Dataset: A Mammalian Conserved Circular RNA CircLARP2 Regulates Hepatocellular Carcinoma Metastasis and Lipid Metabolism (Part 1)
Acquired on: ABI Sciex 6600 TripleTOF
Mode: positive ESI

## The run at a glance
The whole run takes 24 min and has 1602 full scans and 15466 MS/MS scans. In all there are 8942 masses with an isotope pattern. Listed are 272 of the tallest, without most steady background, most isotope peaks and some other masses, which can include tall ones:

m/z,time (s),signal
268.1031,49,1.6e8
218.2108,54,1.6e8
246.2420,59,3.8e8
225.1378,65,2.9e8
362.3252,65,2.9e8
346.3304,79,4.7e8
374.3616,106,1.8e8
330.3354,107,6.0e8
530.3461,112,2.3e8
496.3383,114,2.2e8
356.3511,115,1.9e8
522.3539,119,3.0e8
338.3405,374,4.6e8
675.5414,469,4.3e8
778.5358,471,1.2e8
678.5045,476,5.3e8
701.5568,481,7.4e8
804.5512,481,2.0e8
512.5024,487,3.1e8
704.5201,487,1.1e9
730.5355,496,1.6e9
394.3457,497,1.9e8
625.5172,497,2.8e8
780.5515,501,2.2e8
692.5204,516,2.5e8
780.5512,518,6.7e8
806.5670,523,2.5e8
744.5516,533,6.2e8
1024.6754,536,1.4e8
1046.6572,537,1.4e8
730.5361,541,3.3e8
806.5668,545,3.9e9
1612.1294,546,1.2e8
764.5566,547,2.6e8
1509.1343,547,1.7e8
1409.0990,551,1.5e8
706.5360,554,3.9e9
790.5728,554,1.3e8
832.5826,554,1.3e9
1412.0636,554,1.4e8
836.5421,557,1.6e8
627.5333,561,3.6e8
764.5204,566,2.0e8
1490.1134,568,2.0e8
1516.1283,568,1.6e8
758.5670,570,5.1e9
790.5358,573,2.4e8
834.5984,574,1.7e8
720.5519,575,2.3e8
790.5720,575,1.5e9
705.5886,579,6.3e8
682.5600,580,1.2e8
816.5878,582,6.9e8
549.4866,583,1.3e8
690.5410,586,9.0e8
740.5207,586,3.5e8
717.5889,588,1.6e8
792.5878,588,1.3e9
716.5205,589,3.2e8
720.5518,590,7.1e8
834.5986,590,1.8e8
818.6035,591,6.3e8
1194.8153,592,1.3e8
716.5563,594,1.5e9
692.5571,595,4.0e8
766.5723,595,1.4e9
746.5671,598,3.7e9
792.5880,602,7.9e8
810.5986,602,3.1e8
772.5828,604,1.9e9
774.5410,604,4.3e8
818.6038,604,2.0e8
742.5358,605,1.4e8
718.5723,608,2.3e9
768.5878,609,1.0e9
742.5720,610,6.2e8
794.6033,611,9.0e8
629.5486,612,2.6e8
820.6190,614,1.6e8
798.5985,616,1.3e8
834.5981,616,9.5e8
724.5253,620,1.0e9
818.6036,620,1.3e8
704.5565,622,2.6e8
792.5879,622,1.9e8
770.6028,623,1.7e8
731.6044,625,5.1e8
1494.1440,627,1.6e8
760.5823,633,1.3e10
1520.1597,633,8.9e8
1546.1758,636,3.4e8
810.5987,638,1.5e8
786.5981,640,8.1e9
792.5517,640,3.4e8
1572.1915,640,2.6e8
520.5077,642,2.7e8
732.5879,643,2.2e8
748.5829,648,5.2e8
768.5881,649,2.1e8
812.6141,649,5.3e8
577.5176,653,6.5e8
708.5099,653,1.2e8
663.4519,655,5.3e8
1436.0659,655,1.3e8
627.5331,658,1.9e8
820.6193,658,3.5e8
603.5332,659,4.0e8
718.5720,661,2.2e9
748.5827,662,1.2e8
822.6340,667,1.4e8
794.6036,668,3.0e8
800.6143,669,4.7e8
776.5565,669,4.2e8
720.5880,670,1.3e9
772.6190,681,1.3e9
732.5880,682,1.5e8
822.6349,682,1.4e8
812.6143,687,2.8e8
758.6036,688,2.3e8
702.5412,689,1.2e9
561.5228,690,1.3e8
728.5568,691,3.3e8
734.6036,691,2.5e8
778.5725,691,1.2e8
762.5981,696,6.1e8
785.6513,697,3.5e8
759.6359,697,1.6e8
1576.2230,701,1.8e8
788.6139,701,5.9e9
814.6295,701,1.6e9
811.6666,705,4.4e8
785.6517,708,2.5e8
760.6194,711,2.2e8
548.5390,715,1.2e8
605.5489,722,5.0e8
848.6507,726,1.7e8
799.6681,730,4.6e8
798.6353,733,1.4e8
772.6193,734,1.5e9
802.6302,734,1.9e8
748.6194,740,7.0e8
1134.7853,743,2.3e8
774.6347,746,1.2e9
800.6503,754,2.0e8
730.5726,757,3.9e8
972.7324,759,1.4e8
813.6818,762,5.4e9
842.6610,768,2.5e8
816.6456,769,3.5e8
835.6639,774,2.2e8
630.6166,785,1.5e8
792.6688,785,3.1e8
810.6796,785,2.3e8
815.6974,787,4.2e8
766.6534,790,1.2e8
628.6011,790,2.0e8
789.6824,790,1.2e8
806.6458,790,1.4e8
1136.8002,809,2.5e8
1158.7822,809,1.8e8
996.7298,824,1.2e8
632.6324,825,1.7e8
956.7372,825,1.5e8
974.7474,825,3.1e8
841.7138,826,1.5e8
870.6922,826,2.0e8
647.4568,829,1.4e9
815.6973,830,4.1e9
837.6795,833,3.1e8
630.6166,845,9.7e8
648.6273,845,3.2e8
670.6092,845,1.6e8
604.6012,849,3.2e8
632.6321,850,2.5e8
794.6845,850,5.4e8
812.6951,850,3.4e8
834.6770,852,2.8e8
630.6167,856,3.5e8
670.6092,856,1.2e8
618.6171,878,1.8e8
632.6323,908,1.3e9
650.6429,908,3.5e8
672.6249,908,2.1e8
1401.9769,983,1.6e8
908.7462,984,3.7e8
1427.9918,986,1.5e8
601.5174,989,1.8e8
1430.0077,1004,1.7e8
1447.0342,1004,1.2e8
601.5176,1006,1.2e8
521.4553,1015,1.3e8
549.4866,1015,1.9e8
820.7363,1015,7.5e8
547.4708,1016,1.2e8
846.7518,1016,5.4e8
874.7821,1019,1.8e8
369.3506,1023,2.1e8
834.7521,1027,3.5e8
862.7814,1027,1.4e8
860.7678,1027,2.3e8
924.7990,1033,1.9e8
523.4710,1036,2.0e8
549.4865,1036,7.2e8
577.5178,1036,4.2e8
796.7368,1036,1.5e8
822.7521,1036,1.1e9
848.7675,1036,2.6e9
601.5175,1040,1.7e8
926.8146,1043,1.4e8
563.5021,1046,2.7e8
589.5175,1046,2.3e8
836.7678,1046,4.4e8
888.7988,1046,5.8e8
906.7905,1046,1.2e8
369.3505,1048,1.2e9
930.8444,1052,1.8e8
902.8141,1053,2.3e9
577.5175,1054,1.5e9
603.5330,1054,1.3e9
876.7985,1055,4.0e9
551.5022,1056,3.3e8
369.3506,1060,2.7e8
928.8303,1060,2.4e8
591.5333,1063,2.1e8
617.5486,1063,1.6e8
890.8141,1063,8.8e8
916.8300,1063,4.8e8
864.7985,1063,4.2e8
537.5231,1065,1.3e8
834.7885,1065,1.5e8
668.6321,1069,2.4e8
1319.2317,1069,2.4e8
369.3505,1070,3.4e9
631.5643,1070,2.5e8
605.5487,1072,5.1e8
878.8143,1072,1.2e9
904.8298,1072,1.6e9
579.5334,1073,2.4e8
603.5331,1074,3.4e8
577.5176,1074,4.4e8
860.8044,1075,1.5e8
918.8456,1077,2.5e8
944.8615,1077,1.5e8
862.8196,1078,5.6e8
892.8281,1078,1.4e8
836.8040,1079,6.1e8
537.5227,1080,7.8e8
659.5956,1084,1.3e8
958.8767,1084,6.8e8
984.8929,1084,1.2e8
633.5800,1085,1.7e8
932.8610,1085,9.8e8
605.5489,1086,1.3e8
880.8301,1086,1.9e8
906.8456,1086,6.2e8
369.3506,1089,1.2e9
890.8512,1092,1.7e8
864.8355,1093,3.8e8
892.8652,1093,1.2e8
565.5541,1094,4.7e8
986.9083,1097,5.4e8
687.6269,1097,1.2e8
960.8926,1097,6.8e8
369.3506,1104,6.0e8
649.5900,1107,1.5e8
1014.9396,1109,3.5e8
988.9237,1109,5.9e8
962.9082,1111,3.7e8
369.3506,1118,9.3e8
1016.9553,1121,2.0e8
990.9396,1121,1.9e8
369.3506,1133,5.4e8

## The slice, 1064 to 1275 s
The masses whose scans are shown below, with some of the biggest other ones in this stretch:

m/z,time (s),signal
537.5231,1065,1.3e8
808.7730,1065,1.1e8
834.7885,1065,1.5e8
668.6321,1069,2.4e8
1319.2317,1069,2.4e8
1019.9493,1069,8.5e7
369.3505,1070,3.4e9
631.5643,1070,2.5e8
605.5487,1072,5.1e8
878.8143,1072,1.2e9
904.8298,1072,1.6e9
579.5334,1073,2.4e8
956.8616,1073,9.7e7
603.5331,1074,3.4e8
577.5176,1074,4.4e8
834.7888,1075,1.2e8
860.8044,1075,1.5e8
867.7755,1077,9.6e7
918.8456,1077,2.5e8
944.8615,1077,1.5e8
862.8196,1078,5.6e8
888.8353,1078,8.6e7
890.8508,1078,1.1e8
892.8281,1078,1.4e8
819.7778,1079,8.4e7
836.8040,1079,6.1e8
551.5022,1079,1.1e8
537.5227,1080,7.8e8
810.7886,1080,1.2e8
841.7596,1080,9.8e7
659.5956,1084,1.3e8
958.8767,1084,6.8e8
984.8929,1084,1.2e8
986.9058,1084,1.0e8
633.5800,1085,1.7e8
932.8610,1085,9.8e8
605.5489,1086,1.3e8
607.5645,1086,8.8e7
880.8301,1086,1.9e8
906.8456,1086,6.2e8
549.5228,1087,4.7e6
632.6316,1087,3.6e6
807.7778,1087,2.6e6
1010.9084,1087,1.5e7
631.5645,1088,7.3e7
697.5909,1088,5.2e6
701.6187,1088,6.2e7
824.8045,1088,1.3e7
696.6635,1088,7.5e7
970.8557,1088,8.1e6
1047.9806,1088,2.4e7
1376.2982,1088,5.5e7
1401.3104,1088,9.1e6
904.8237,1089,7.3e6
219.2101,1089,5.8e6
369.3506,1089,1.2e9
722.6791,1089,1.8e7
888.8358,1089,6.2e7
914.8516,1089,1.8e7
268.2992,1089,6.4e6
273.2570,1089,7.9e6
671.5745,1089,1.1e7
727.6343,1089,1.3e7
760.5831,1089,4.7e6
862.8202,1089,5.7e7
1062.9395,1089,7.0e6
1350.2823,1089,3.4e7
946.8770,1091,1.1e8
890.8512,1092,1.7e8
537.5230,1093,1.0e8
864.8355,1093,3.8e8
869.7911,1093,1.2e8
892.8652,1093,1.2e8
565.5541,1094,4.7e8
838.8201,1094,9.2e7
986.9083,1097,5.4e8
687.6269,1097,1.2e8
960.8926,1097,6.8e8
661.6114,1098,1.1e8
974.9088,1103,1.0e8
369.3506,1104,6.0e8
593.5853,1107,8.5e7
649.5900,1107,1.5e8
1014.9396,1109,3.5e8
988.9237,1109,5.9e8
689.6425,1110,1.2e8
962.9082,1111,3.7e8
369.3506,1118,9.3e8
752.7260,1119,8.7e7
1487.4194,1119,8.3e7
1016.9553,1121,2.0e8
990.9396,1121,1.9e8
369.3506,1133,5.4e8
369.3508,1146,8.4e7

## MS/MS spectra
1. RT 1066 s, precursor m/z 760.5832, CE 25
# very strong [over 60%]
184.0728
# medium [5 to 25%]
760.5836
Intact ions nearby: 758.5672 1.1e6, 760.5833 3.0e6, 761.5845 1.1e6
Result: Ion C42H83NO8P+, likely [M+H]+ of C42H82NO8P; structure open. (p = 0.94). Likely class: Glycerophospholipids.
Assigned peaks: 760.5836: C42H83NO8P+ (precursor); 184.0728: C5H15NO4P+

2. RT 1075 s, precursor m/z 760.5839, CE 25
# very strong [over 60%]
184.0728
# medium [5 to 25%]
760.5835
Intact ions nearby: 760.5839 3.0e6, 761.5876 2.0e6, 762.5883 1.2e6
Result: Ion C42H83NO8P+, likely [M+H]+ of C42H82NO8P; structure open. (p = 0.94). Likely class: Glycerophospholipids.
Assigned peaks: 760.5835: C42H83NO8P+ (precursor); 184.0728: C5H15NO4P+

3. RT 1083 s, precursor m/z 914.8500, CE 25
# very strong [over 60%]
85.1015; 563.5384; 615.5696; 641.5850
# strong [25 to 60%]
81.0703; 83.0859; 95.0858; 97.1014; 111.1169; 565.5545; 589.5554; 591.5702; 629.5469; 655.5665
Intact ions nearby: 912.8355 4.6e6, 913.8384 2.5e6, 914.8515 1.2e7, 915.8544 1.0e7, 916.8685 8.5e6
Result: Ion C59H112NO5+, likely [M+NH4]+ of C59H108O5; structure open. (p = 0.87).
Assigned peaks: 641.5850: C43H77O3+; 615.5696: C41H75O3+; 591.5702: C39H75O3+; 589.5554: C39H73O3+; 565.5545: C37H73O3+; 563.5384: C37H71O3+; 111.1169: C8H15+; 97.1014: C7H13+; 95.0858: C7H11+; 85.1015: C6H13+; 83.0859: C6H11+; 81.0703: C6H9+

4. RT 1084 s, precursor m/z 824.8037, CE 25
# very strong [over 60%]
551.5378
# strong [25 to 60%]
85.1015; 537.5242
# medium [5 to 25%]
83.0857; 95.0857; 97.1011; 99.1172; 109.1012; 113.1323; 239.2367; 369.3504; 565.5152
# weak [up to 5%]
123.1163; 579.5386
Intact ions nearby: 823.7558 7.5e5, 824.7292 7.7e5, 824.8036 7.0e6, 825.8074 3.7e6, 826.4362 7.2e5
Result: Composition C52H106NO5+; not identified further.

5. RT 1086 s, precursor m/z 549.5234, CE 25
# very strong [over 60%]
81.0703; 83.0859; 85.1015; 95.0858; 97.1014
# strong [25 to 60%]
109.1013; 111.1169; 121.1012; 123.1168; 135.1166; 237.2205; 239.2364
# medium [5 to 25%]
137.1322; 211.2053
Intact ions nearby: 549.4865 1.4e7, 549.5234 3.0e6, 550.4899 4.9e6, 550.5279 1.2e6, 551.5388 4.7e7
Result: Tentative formulas, best first: C36H69O3+, score 0.92. If C36H69O3+: fragment formulas: 239.2364 C16H31O+, 237.2205 C16H29O+, 211.2053 C14H27O+, 137.1322 C10H17+, 135.1166 C10H15+, 123.1168 C9H15+, 121.1012 C9H13+, 111.1169 C8H15+, 109.1013 C8H13+, 97.1014 C7H13+, 95.0858 C7H11+, 85.1015 C6H13+, 83.0859 C6H11+, 81.0703 C6H9+. The spectrum may be mixed.

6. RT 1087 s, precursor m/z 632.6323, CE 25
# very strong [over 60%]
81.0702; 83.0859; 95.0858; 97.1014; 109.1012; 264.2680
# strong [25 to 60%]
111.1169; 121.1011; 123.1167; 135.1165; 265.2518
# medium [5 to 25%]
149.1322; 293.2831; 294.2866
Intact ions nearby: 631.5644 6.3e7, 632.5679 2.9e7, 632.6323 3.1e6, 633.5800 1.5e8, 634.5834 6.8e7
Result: Tentative composition C42H82NO2+. This spectrum alone may not be enough to confirm it. (p = 0.74) The spectrum may be mixed.
Assigned peaks: 293.2831: C20H37O+; 265.2518: C18H33O+; 264.2680: C18H34N+; 149.1322: C11H17+; 135.1165: C10H15+; 123.1167: C9H15+; 121.1011: C9H13+; 111.1169: C8H15+; 109.1012: C8H13+; 97.1014: C7H13+; 95.0858: C7H11+; 83.0859: C6H11+; 81.0702: C6H9+

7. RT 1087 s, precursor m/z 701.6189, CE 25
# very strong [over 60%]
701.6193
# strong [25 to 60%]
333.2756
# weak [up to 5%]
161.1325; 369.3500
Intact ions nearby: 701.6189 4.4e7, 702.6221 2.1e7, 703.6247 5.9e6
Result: Tentatively the lipid CE 20:1 (C47H82O2, [M+Na]+). (p = 0.58).
Assigned peaks: 701.6193: C47H82NaO2+ (precursor); 333.2756: C20H38NaO2+; 161.1325: C12H17+

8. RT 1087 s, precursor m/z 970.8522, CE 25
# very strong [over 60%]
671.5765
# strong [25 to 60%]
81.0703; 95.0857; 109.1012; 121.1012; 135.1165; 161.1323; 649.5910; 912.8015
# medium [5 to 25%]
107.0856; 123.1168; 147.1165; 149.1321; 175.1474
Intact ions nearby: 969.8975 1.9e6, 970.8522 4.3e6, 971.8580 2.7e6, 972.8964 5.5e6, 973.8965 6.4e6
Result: Small ions: 161.1323 C12H17+, 149.1321 C11H17+, 147.1165 C11H15+, 135.1165 C10H15+, 123.1168 C9H15+, 121.1012 C9H13+, 109.1012 C8H13+, 107.0856 C8H11+, 95.0857 C7H11+, 81.0703 C6H9+.

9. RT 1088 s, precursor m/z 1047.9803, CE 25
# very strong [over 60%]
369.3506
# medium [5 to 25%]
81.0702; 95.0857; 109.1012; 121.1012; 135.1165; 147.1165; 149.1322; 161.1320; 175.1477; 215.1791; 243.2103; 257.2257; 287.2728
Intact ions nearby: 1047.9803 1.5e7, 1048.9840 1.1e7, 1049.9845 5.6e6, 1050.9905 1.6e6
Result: Small ions: 161.1320 C12H17+, 149.1322 C11H17+, 147.1165 C11H15+, 135.1165 C10H15+, 121.1012 C9H13+, 109.1012 C8H13+, 95.0857 C7H11+, 81.0702 C6H9+.

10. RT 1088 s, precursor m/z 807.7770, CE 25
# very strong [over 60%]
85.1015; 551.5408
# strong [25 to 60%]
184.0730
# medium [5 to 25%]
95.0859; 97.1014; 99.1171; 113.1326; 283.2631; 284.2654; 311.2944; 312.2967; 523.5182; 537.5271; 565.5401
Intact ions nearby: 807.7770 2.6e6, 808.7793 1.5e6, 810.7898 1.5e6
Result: Small ions: 113.1326 C8H17+, 99.1171 C7H15+, 97.1014 C7H13+, 95.0859 C7H11+, 85.1015 C6H13+.

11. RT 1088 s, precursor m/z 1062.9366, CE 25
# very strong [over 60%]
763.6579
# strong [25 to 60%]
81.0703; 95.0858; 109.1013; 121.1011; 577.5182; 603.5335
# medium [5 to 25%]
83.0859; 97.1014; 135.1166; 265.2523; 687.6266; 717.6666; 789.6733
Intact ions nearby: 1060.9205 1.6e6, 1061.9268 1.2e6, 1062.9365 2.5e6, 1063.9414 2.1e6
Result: Ion C69H124NO6+, likely [M+NH4]+ of C69H120O6; structure open. (p = 0.97). Likely class: Glycerolipids.
Assigned peaks: 789.6733: C53H89O4+; 763.6579: C51H87O4+; 603.5335: C39H71O4+; 265.2523: C18H33O+; 135.1166: C10H15+; 121.1011: C9H13+; 109.1013: C8H13+; 97.1014: C7H13+; 95.0858: C7H11+; 83.0859: C6H11+; 81.0703: C6H9+

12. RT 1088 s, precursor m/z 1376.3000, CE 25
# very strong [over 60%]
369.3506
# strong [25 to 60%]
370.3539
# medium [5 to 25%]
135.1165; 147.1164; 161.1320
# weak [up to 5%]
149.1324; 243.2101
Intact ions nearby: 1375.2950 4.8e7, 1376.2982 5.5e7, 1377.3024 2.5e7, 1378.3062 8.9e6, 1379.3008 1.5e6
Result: Small ions: 147.1164 C11H15+, 135.1165 C10H15+.

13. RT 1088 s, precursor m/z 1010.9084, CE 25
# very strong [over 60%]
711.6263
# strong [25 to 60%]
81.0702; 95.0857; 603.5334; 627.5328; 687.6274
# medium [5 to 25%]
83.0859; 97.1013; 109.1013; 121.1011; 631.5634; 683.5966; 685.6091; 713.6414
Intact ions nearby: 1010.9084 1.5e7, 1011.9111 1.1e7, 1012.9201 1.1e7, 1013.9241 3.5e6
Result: triacylglycerol; TG 62:5; C65H116O6; [M+NH4]+.
Assigned peaks: 687.6274: C45H83O4+; 683.5966: C45H79O4+; 603.5334: C39H71O4+; 121.1011: C9H13+; 109.1013: C8H13+; 97.1013: C7H13+; 95.0857: C7H11+; 83.0859: C6H11+; 81.0702: C6H9+

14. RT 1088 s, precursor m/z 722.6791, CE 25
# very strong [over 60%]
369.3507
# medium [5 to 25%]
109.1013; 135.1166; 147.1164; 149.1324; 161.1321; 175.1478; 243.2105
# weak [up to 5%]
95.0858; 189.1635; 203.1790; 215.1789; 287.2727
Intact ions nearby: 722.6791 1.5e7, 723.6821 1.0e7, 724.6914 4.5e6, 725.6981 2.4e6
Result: Lipid: CE 22:2 (C49H84O2, [M+NH4]+).
Assigned peaks: 369.3507: C27H45+; 287.2727: C21H35+; 243.2105: C18H27+; 215.1789: C16H23+; 203.1790: C15H23+; 189.1635: C14H21+; 175.1478: C13H19+; 161.1321: C12H17+; 149.1324: C11H17+; 147.1164: C11H15+; 135.1166: C10H15+; 109.1013: C8H13+; 95.0858: C7H11+

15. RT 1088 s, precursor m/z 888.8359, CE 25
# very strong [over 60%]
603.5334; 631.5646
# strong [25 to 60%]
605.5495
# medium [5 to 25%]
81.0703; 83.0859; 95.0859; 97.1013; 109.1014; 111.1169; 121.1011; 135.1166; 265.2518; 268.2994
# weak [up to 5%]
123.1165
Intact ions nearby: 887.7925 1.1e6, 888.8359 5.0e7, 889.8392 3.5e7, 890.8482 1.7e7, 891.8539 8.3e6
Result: Tentative composition C57H110NO5+. (p = 0.71).
Assigned peaks: 631.5646: C41H75O4+; 605.5495: C39H73O4+; 603.5334: C39H71O4+; 268.2994: C18H38N+; 265.2518: C18H33O+; 135.1166: C10H15+; 123.1165: C9H15+; 121.1011: C9H13+; 111.1169: C8H15+; 109.1014: C8H13+; 97.1013: C7H13+; 95.0859: C7H11+; 83.0859: C6H11+; 81.0703: C6H9+

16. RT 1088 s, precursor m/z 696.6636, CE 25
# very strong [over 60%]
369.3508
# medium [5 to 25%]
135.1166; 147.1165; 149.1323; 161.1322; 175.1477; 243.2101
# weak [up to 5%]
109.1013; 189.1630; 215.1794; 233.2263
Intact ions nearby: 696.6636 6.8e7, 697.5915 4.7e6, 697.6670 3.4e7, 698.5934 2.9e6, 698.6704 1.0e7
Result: Comes out with scan 7, and the two masses fit one molecule, C47H82O2, as [M+Na]+ there and [M+NH4]+ here. Level 3: CE 20:1 | C47H82O2 | [M+NH4]+.
Assigned peaks: 369.3508: C27H45+; 243.2101: C18H27+; 233.2263: C17H29+; 215.1794: C16H23+; 189.1630: C14H21+; 175.1477: C13H19+; 161.1322: C12H17+; 149.1323: C11H17+; 147.1165: C11H15+; 135.1166: C10H15+; 109.1013: C8H13+

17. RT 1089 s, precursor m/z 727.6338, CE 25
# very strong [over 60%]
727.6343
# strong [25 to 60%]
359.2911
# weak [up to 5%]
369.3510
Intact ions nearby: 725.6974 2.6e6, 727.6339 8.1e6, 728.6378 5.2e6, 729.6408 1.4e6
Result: Appears at about the same time as scan 14, and the two masses fit one molecule, C49H84O2, as [M+NH4]+ there and [M+Na]+ here. Probably CE 22:2, C49H84O2, as [M+Na]+. (p = 0.78).
Assigned peaks: 727.6343: C49H84NaO2+ (precursor); 369.3510: C27H45+; 359.2911: C22H40NaO2+

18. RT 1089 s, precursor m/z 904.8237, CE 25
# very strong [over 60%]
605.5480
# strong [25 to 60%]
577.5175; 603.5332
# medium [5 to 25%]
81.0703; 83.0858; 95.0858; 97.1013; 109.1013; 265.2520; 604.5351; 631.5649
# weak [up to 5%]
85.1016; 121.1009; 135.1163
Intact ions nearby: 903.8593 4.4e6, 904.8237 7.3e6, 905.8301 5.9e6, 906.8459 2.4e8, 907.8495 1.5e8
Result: Tentative composition C57H108NO6+. (p = 0.78) Likely class: Glycerolipids. What was isolated is the M+2 isotope of that ion.

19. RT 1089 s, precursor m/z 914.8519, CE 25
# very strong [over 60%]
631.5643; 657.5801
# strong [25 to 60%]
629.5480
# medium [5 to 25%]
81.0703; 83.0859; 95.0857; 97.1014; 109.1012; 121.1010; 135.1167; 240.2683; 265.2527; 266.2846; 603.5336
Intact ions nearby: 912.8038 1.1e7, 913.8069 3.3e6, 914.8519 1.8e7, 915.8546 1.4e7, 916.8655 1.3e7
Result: Tentative composition C59H112NO5+.
Assigned peaks: 657.5801: C43H77O4+; 631.5643: C41H75O4+; 603.5336: C39H71O4+; 266.2846: C18H36N+; 265.2527: C18H33O+; 240.2683: C16H34N+; 135.1167: C10H15+; 121.1010: C9H13+; 109.1012: C8H13+; 97.1014: C7H13+; 95.0857: C7H11+; 83.0859: C6H11+; 81.0703: C6H9+

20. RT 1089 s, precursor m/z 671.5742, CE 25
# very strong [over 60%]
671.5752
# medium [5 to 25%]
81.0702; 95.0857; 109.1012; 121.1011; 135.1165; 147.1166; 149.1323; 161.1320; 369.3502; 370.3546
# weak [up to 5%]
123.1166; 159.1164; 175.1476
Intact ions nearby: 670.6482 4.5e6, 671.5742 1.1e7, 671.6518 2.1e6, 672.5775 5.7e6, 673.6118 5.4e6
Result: Tentatively the lipid CE 20:5 (C47H74O2, [M+H]+). (p = 0.51).
Assigned peaks: 671.5752: C47H75O2+ (precursor); 175.1476: C13H19+; 161.1320: C12H17+; 159.1164: C12H15+; 149.1323: C11H17+; 147.1166: C11H15+; 135.1165: C10H15+; 123.1166: C9H15+; 121.1011: C9H13+; 109.1012: C8H13+; 95.0857: C7H11+; 81.0702: C6H9+

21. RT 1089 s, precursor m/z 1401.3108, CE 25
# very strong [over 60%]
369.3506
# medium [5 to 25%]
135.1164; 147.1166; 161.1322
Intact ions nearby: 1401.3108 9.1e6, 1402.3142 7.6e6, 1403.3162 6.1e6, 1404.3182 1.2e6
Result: Small ions: 161.1322 C12H17+, 147.1166 C11H15+, 135.1164 C10H15+.

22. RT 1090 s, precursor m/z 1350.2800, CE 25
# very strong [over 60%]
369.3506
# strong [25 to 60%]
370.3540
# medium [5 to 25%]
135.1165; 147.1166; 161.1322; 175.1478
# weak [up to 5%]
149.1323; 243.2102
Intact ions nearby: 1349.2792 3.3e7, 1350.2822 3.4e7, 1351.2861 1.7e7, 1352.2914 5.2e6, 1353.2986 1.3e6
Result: Small ions: 161.1322 C12H17+, 147.1166 C11H15+, 135.1165 C10H15+.

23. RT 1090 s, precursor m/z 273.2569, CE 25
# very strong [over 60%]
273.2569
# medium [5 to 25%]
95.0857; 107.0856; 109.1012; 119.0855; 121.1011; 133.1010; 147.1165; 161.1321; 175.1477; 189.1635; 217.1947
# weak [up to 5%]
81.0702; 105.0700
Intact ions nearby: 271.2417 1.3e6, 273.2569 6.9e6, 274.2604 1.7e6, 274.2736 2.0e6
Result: Composition C20H33+; not identified further. (p = 1.00).
Assigned peaks: 273.2569: C20H33+ (precursor); 217.1947: C16H25+ loss of C4H8; 189.1635: C14H21+ loss of C6H12; 175.1477: C13H19+ loss of C7H14; 161.1321: C12H17+; 147.1165: C11H15+; 133.1010: C10H13+; 121.1011: C9H13+; 119.0855: C9H11+; 109.1012: C8H13+; 107.0856: C8H11+; 105.0700: C8H9+; 95.0857: C7H11+; 81.0702: C6H9+

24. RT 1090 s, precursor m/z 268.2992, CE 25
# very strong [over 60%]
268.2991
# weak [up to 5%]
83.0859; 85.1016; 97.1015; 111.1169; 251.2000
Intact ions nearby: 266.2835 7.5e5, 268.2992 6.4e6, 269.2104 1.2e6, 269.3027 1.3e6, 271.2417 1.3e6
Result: Composition C18H38N+; not identified further. (p = 1.00).
Assigned peaks: 268.2991: C18H38N+ (precursor); 111.1169: C8H15+; 97.1015: C7H13+; 85.1016: C6H13+; 83.0859: C6H11+

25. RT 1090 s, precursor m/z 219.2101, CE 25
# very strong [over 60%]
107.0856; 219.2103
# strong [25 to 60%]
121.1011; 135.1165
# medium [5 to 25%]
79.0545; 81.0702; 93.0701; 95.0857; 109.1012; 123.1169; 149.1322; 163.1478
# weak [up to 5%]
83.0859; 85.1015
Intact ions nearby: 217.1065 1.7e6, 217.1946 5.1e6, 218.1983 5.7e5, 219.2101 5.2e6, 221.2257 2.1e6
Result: Composition C16H27+; not identified further. (p = 1.00).
Assigned peaks: 219.2103: C16H27+ (precursor); 163.1478: C12H19+ loss of C4H8; 149.1322: C11H17+ loss of C5H10; 135.1165: C10H15+ loss of C6H12; 123.1169: C9H15+ loss of C7H12; 121.1011: C9H13+ loss of C7H14; 109.1012: C8H13+; 107.0856: C8H11+; 95.0857: C7H11+; 93.0701: C7H9+; 85.1015: C6H13+; 83.0859: C6H11+; 81.0702: C6H9+; 79.0545: C6H7+

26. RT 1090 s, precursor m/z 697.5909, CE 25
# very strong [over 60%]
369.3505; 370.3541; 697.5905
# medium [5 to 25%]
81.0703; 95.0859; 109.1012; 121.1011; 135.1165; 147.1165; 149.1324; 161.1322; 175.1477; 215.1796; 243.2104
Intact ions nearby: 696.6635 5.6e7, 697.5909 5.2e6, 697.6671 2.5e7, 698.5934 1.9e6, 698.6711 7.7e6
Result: Small ions: 161.1322 C12H17+, 149.1324 C11H17+, 147.1165 C11H15+, 135.1165 C10H15+, 121.1011 C9H13+, 109.1012 C8H13+, 95.0859 C7H11+, 81.0703 C6H9+. The spectrum may be mixed.

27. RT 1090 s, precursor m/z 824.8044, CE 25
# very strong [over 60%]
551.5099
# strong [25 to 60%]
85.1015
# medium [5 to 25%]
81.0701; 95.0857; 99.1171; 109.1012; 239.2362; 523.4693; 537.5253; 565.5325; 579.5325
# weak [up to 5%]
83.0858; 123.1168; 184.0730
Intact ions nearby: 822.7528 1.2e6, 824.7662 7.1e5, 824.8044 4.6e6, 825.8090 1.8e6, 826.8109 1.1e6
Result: Composition C52H106NO5+; not identified further. Much of the strong signal is not assigned to this ion.

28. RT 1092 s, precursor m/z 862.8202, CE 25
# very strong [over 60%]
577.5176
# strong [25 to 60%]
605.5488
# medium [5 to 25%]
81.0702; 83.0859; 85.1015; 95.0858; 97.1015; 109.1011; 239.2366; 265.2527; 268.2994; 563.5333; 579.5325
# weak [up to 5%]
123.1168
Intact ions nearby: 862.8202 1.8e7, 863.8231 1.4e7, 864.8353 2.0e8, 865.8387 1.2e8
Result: Tentative composition C55H108NO5+.
Assigned peaks: 605.5488: C39H73O4+; 577.5176: C37H69O4+; 268.2994: C18H38N+; 265.2527: C18H33O+; 239.2366: C16H31O+; 123.1168: C9H15+; 109.1011: C8H13+; 97.1015: C7H13+; 95.0858: C7H11+; 85.1015: C6H13+; 83.0859: C6H11+; 81.0702: C6H9+

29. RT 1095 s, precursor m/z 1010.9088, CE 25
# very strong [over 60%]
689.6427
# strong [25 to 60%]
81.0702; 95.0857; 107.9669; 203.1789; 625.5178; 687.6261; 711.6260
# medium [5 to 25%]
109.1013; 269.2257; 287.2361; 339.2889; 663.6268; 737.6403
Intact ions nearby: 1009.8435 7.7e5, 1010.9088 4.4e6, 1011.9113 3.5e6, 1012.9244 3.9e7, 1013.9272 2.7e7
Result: Tentative composition C65H120NO6+.
Assigned peaks: 689.6427: C45H85O4+; 663.6268: C43H83O4+; 625.5178: C41H69O4+; 339.2889: C21H39O3+; 269.2257: C20H29+; 203.1789: C15H23+; 109.1013: C8H13+; 95.0857: C7H11+; 81.0702: C6H9+

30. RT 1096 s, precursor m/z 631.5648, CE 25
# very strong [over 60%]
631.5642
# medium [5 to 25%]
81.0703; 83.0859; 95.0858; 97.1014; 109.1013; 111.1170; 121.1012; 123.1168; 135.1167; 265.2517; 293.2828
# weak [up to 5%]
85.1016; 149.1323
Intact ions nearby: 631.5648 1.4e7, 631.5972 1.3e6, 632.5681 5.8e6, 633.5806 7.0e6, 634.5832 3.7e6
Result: Appears at about the same time as scan 15, whose fragments include this mass, so it may be a piece broken off in the ion source. Without that clue: Composition C41H75O4+; not identified further. (p = 0.95). Likely class: Glycerolipids.
Assigned peaks: 631.5642: C41H75O4+ (precursor); 149.1323: C11H17+; 135.1167: C10H15+; 123.1168: C9H15+; 121.1012: C9H13+; 111.1170: C8H15+; 109.1013: C8H13+; 97.1014: C7H13+; 95.0858: C7H11+; 85.1016: C6H13+; 83.0859: C6H11+; 81.0703: C6H9+

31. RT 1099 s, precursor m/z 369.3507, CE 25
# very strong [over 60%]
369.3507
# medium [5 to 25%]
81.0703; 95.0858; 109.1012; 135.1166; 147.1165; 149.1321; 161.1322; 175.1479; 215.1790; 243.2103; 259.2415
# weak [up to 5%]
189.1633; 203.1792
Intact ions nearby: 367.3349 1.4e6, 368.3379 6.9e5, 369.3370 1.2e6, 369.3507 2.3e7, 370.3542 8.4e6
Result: Composition C27H45+; not identified further. (p = 1.00). Likely class: Steroids and steroid derivatives.
Assigned peaks: 369.3507: C27H45+ (precursor); 259.2415: C19H31+; 243.2103: C18H27+; 215.1790: C16H23+; 203.1792: C15H23+; 189.1633: C14H21+; 175.1479: C13H19+; 161.1322: C12H17+; 149.1321: C11H17+; 147.1165: C11H15+; 135.1166: C10H15+; 109.1012: C8H13+; 95.0858: C7H11+; 81.0703: C6H9+

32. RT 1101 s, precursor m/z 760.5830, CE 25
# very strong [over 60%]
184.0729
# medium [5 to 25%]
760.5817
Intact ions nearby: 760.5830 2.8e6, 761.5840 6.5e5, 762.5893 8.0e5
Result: Ion C42H83NO8P+, likely [M+H]+ of C42H82NO8P; structure open. (p = 0.94). Likely class: Glycerophospholipids.
Assigned peaks: 760.5817: C42H83NO8P+ (precursor); 184.0729: C5H15NO4P+

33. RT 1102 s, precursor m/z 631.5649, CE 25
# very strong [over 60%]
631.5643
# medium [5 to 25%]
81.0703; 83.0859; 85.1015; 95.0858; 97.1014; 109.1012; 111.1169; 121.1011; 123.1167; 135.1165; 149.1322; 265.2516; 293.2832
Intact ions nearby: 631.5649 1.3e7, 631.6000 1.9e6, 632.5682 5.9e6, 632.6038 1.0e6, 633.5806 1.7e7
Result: This mass peaks at the same time as that of scan 15, whose fragments include this mass, so it may be a piece broken off in the ion source. Without that clue: Composition C41H75O4+; not identified further. (p = 0.95).
Assigned peaks: 631.5643: C41H75O4+ (precursor); 293.2832: C20H37O+; 149.1322: C11H17+; 135.1165: C10H15+; 123.1167: C9H15+; 121.1011: C9H13+; 111.1169: C8H15+; 109.1012: C8H13+; 97.1014: C7H13+; 95.0858: C7H11+; 85.1015: C6H13+; 83.0859: C6H11+; 81.0703: C6H9+

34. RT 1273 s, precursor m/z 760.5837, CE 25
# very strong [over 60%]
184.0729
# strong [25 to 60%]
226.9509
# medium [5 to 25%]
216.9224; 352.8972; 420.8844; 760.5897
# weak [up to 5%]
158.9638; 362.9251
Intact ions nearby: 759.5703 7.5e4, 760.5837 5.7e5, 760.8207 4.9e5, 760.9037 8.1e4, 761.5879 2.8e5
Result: Tentatively the lipid PC 34:1 (C42H82NO8P, [M+H]+). Another ion of the same compound would help confirm this. (p = 0.56) The spectrum may be mixed.
Assigned peaks: 760.5897: C42H83NO8P+ (precursor); 184.0729: C5H15NO4P+

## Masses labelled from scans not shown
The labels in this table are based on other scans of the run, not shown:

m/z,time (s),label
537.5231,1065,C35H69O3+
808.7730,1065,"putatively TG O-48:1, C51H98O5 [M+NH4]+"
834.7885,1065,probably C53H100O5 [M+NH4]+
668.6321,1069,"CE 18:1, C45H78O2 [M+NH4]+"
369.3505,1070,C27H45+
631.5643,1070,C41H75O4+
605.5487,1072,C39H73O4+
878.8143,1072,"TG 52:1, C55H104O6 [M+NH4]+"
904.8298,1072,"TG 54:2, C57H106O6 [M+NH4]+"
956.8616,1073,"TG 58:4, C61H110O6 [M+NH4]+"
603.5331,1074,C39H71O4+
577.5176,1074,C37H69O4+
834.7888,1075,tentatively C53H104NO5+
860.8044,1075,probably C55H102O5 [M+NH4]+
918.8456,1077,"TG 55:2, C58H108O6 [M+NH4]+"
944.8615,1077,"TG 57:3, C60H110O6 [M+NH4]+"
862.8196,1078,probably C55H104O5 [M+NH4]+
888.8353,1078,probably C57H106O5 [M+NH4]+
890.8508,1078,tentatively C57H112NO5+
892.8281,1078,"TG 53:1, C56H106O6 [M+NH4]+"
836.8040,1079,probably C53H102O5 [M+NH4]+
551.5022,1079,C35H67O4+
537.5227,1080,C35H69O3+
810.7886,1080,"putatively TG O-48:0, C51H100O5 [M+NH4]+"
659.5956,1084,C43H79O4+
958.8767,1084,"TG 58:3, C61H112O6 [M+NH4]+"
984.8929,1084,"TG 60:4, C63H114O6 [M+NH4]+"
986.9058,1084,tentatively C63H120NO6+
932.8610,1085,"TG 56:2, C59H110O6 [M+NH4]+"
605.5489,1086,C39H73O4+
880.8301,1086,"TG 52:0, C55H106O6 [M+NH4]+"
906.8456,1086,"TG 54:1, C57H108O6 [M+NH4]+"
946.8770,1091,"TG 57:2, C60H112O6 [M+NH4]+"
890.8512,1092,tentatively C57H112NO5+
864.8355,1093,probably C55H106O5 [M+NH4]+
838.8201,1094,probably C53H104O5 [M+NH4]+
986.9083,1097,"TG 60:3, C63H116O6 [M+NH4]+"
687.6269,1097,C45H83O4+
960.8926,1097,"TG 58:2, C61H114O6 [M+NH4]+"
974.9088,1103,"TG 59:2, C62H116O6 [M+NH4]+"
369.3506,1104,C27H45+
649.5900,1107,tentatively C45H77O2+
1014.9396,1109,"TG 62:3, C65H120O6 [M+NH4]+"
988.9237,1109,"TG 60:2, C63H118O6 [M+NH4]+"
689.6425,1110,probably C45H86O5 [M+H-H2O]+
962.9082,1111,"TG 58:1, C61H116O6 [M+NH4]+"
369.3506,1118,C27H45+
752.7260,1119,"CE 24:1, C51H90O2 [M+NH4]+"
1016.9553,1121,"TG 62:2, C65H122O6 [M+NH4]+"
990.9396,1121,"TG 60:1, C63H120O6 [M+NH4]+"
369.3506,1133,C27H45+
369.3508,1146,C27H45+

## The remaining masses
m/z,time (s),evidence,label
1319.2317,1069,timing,probably [2M+NH4]+ of the molecule that gives 668.6321 (CE 18:1)
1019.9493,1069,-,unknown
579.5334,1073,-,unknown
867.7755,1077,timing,probably [M+Na]+ of the molecule that gives 862.8196 (C55H104O5)
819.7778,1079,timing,probably [M+H]+ of the molecule that gives 836.8040 (C53H102O5)
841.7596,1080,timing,probably [M+Na]+ of the molecule that gives 836.8040 (C53H102O5)
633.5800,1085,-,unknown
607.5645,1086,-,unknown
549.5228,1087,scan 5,unknown
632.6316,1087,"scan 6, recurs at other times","tentatively C42H82NO2+ (the spectrum may be mixed) (perhaps background, or a peak's tail)"
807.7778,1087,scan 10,unknown
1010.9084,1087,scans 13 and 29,"TG 62:5, C65H116O6 [M+NH4]+"
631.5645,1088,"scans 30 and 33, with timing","C41H75O4+, probably an in-source fragment of the molecule that gives 888.8358 (tentatively C57H110NO5+)"
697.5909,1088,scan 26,unknown
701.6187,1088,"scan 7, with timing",probably [M+Na]+ of the molecule that gives 696.6635 (CE 20:1)
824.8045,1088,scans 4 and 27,probably C52H106NO5+
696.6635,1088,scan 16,"CE 20:1, C47H82O2 [M+NH4]+"
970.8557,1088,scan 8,unknown
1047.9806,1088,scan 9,unknown
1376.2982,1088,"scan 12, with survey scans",probably an isotope peak of 1375.2946
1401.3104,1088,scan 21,unknown
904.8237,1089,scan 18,perhaps an isotope peak of C57H108NO6+
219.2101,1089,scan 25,C16H27+
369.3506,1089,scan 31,C27H45+
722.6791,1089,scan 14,"CE 22:2, C49H84O2 [M+NH4]+"
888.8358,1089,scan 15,tentatively C57H110NO5+
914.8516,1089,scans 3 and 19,probably C59H108O5 [M+NH4]+
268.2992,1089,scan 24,C18H38N+
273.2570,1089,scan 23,C20H33+
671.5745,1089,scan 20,"tentatively CE 20:5, C47H74O2 [M+H]+"
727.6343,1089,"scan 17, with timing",probably [M+Na]+ of the molecule that gives 722.6791 (CE 22:2)
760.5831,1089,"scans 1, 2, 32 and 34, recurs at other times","tentatively PC 34:1, C42H82NO8P [M+H]+ (the spectrum may be mixed) (perhaps background, or a peak's tail)"
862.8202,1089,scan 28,tentatively C55H108NO5+
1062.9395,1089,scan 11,probably C69H120O6 [M+NH4]+
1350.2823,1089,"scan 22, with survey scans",probably an isotope peak of 1349.2791
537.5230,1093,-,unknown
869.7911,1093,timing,probably [M+Na]+ of the molecule that gives 864.8355 (C55H106O5)
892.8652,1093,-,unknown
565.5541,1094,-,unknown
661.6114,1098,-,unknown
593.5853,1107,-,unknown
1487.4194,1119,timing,probably [2M+NH4]+ of the molecule that gives 752.7260 (CE 24:1)

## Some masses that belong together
- At 1069 s, 2 masses probably come from one molecule, CE 18:1 (C45H78O2): 668.6321 [M+NH4]+ and 1319.2317 [2M+NH4]+.
- At 1078 s, 2 masses probably come from one molecule, C55H104O5: 862.8196 [M+NH4]+ and 867.7755 [M+Na]+.
- At 1079 s, 3 masses probably come from one molecule, C53H102O5: 836.8040 [M+NH4]+, 819.7778 [M+H]+ and 841.7596 [M+Na]+.
- At 1088 s, 2 masses probably come from one molecule, CE 20:1 (C47H82O2): 696.6635 [M+NH4]+ and 701.6187 [M+Na]+.
- At 1089 s, 2 masses probably come from one molecule, CE 22:2 (C49H84O2): 722.6791 [M+NH4]+ and 727.6343 [M+Na]+.
- At 1093 s, 2 masses probably come from one molecule, C55H106O5: 864.8355 [M+NH4]+ and 869.7911 [M+Na]+.
- At 1119 s, 2 masses probably come from one molecule, CE 24:1 (C51H90O2): 752.7260 [M+NH4]+ and 1487.4194 [2M+NH4]+.